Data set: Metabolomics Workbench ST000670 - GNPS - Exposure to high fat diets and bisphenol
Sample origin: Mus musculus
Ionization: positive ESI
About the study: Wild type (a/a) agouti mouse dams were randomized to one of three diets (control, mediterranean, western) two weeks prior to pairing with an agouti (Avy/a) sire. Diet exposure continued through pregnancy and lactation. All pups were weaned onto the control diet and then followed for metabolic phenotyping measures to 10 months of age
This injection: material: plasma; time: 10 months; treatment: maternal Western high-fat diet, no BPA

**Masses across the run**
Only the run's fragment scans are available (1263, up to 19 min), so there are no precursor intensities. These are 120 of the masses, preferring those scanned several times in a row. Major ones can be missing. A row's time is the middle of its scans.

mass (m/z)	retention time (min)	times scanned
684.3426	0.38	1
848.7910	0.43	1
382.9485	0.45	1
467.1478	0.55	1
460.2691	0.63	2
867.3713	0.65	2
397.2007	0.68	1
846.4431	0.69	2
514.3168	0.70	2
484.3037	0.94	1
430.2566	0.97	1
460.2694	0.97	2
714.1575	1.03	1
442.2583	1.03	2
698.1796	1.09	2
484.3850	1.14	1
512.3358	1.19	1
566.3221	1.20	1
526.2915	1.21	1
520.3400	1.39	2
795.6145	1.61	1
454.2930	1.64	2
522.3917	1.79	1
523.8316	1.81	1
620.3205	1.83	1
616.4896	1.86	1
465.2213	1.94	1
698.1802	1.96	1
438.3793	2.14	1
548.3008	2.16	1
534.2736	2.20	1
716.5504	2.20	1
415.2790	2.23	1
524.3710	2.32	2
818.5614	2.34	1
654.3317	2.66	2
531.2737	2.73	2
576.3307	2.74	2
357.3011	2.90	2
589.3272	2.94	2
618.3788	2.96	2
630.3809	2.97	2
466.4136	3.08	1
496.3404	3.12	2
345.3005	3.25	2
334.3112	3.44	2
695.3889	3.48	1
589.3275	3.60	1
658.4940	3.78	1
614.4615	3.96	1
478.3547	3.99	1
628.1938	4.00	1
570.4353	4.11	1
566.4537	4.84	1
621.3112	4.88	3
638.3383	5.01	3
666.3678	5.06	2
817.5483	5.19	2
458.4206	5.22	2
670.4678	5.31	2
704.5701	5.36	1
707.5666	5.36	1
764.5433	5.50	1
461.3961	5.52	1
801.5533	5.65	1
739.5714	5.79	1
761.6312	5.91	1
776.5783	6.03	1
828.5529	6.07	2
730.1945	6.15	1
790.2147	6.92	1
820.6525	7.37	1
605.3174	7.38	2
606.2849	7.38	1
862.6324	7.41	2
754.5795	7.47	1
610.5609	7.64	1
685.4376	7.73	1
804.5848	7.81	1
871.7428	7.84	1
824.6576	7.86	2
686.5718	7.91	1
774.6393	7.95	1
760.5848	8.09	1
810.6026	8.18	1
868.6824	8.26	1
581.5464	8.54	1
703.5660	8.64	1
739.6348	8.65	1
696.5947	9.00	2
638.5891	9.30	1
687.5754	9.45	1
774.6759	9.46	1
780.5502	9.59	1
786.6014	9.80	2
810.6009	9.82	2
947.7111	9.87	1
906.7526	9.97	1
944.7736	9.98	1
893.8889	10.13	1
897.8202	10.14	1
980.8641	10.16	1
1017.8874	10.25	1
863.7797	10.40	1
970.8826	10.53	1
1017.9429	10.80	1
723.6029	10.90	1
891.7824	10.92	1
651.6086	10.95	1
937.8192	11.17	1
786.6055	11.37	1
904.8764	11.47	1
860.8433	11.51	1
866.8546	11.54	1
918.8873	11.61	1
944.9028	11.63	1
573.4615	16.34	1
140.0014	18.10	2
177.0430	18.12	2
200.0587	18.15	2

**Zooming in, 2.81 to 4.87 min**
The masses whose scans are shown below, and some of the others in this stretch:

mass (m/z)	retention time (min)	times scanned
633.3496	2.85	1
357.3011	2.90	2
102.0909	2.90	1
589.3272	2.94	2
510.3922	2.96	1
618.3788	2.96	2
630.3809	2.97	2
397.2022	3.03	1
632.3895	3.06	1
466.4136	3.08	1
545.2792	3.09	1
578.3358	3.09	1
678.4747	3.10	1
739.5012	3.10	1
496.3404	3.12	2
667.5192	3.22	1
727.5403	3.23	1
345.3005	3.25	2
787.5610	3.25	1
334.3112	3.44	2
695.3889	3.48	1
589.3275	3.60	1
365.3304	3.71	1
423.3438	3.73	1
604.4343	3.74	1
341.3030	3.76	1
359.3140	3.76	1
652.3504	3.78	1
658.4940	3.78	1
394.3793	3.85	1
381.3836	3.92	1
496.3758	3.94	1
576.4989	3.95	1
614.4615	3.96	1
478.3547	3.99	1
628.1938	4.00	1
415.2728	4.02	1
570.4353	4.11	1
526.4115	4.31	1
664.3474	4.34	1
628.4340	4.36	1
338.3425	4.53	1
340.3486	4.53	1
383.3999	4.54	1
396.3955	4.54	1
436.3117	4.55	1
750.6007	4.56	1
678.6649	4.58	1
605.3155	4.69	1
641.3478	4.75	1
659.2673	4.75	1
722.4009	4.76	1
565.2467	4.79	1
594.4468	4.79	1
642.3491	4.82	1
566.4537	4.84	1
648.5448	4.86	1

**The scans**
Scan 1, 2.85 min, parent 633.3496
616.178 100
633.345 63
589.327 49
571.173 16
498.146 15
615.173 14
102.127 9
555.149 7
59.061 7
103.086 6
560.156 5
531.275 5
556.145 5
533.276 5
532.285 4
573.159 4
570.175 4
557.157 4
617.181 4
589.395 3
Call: Low-mass fragments fit 103.086 C4H11N2O+, 102.127 C6H16N+, 59.061 C2H7N2+. No formula scored well. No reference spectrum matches.

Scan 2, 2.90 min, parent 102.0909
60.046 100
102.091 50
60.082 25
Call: Tentative composition C5H12NO+.

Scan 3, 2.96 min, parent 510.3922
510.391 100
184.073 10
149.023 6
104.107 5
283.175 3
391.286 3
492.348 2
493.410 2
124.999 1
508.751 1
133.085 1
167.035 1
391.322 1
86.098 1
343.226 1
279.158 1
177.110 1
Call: Ion C26H57NO6P+, likely [M+H]+ of C26H56NO6P; structure open. Likely class: Glycerophospholipids.
Peaks: 510.391 precursor; 391.322 C25H43O3+; 343.226 C15H36O6P+; 184.073 C5H15NO4P+; 124.999 C2H6O4P+; 104.107 C5H14NO+

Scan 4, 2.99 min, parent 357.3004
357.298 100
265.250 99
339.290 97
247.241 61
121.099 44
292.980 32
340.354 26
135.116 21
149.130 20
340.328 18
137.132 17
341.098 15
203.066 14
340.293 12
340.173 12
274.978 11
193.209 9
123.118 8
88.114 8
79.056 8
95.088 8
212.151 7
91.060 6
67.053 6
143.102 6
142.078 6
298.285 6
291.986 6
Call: Composition C21H41O4+; not identified further. A better scan would help confirm this.

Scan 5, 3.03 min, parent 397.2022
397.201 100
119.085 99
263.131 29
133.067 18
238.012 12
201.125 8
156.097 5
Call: Composition C24H29O5+; not identified further. A better scan would help confirm this.
Peaks: 397.201 precursor; 119.085 C9H11+
Ranked candidates for C24H30O6 [M+H-H2O]+: Dimethyldibenzylidene sorbitol, Cc1ccc(C2OC3COC(c4ccc(C)c(C)c4)OC3C(C(O)CO)O2)cc1C (17%); Cc1ccc(C)c(C2OC3COC(c4cc(C)ccc4C)OC3C(C(O)CO)O2)c1 (6%); other (77%)

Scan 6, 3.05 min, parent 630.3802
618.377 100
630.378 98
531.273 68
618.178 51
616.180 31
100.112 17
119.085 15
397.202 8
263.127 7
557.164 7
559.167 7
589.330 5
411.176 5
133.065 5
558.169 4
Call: Low-mass fragments fit 119.085 C9H11+, 100.112 C6H14N+. No formula scored well. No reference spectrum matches.

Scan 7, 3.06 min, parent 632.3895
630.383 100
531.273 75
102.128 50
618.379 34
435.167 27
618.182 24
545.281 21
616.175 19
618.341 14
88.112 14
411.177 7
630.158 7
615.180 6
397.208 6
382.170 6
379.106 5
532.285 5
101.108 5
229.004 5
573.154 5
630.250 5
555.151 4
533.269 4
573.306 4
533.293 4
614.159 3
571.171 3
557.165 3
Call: Low-mass fragments fit 102.128 C6H16N+, 88.112 C5H14N+. No formula scored well. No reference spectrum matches.

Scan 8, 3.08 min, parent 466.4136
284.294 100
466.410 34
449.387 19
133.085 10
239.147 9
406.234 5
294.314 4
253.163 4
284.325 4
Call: Mass differences fit NH3 to 449.387. No formula scored well. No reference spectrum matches.

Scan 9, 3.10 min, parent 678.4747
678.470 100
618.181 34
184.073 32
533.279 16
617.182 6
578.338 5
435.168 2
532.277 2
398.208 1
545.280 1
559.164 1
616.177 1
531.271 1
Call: Tentative composition C35H69NO9P+.

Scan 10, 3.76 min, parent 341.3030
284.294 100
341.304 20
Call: Tentative composition C21H41O3+. This ion alone may not settle the call. Much of the strong signal is not assigned to this ion.

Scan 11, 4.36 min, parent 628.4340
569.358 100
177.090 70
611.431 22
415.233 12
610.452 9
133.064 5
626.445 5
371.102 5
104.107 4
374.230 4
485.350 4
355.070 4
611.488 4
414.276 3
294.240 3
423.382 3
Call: Probably LPC 24:1, C32H64NO7P, as [M+Na]+.
Peaks: 569.358 C29H55NaO7P+ (C3H9N lost); 374.230 C15H37NO7P+; 177.090 C11H13O2+; 133.064 C9H9O+; 104.107 C5H14NO+

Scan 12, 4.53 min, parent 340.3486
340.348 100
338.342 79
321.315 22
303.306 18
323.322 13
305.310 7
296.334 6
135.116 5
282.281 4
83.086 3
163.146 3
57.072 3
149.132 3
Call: Tentative composition C22H44NO+. The selected precursor is its M+2 isotope peak.

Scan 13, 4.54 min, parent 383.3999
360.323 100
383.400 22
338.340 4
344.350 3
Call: Tentative composition C24H51N2O+. A better scan would help confirm this. Much of the strong signal is not assigned to this ion.

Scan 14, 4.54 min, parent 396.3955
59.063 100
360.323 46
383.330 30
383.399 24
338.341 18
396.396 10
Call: Tentative composition C24H50N3O+. This ion alone may not settle the call. Much of the strong signal is not assigned to this ion.

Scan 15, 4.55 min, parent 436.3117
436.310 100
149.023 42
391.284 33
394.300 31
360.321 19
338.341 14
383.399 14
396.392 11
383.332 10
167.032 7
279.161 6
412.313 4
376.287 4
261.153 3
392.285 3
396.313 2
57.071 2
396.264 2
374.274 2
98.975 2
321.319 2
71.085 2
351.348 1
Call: Tentative composition C29H43NP+. May be an in-source fragment. Much of the strong signal is not assigned to this ion.

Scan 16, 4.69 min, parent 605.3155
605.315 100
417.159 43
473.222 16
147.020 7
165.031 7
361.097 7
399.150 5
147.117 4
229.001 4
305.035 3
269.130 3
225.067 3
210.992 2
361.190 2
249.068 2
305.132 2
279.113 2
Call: Ion C33H51O6P2+, likely [M+H]+ of C33H50O6P2; structure open.
Peaks: 605.315 precursor; 417.159 C19H31O6P2+; 399.150 C19H29O5P2+; 361.097 C15H23O6P2+; 269.130 C14H22O3P+; 229.001 C5H11O6P2+; 225.067 C11H14O3P+; 210.992 C5H9O5P2+; 147.117 C11H15+; 147.020 C5H8O3P+

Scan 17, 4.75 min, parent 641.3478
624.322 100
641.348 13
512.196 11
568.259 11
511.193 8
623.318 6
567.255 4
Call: Mass differences fit NH3 to 624.322. Candidate ion formulas, none certain: C28H53N2O14+, score 0.17. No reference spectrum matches.

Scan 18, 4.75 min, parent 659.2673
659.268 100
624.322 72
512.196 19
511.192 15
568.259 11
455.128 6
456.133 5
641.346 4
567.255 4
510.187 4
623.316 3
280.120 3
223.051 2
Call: Tentative composition C33H50KO7P2+. This ion alone may not settle the call.

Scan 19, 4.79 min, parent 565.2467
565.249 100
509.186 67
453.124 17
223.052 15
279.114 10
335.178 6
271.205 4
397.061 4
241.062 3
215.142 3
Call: Tentative composition C29H43O7P2+.
Peaks: 565.249 precursor; 509.186 C25H35O7P2+ (C4H8 lost); 453.124 C21H27O7P2+; 397.061 C17H19O7P2+; 271.205 C19H27O+; 241.062 C11H14O4P+; 223.052 C11H12O3P+

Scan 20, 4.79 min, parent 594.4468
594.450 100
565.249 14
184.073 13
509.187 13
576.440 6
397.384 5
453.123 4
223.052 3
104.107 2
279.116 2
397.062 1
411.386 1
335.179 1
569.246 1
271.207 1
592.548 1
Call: Tentative composition C31H65NO7P+.

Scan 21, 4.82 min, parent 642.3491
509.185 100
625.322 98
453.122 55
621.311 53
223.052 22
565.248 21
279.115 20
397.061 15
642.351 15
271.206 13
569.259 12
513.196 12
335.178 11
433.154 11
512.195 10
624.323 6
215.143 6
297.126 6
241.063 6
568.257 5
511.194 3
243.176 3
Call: Mass differences fit NH3 to 625.322. No formula scored well. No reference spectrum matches.

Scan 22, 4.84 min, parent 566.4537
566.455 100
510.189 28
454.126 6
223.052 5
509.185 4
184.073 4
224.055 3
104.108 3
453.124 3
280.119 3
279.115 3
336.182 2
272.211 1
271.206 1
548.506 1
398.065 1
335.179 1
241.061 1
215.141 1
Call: Tentative composition C30H65NO6P+.

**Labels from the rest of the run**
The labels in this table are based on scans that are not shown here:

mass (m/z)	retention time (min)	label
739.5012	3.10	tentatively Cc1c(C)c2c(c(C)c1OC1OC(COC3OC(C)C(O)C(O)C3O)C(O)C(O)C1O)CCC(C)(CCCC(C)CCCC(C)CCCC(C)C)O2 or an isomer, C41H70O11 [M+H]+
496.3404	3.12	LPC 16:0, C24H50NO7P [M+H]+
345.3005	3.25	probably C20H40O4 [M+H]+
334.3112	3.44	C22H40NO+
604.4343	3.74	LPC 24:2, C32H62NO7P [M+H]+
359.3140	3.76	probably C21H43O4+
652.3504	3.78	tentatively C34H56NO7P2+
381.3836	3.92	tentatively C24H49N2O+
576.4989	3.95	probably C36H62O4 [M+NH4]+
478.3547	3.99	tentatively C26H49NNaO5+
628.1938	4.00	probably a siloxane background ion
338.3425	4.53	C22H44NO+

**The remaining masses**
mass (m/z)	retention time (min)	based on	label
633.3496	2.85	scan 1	no label
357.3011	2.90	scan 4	probably C21H41O4+
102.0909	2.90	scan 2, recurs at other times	tentatively C5H12NO+ (perhaps background, or a peak's tail)
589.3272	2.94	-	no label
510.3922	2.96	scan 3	probably C26H56NO6P [M+H]+
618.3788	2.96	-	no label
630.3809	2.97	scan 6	no label
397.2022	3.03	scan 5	probably C24H29O5+
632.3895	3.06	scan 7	no label
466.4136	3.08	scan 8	no label
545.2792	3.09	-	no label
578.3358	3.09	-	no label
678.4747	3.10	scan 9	tentatively C35H69NO9P+
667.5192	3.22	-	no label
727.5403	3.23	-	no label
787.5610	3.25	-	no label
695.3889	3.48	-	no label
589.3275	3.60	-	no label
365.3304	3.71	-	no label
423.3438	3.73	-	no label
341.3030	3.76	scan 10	tentatively C21H41O3+ (the spectrum may be mixed)
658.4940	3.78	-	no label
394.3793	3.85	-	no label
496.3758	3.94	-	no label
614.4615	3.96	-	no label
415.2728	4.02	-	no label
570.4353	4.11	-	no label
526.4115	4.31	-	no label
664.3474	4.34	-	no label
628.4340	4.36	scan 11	likely LPC 24:1, C32H64NO7P [M+Na]+
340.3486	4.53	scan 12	perhaps an isotope peak of C22H44NO+
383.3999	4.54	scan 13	tentatively C24H51N2O+ (the spectrum may be mixed)
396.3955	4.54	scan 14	tentatively C24H50N3O+ (the spectrum may be mixed)
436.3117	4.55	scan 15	tentatively C29H43NP+ (the spectrum may be mixed)
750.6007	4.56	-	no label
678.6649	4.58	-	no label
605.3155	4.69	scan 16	probably C33H50O6P2 [M+H]+
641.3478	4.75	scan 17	no label
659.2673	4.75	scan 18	tentatively C33H50KO7P2+
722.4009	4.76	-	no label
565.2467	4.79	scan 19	tentatively C29H43O7P2+
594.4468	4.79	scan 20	tentatively C31H65NO7P+
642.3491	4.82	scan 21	no label
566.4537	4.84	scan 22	tentatively C30H65NO6P+
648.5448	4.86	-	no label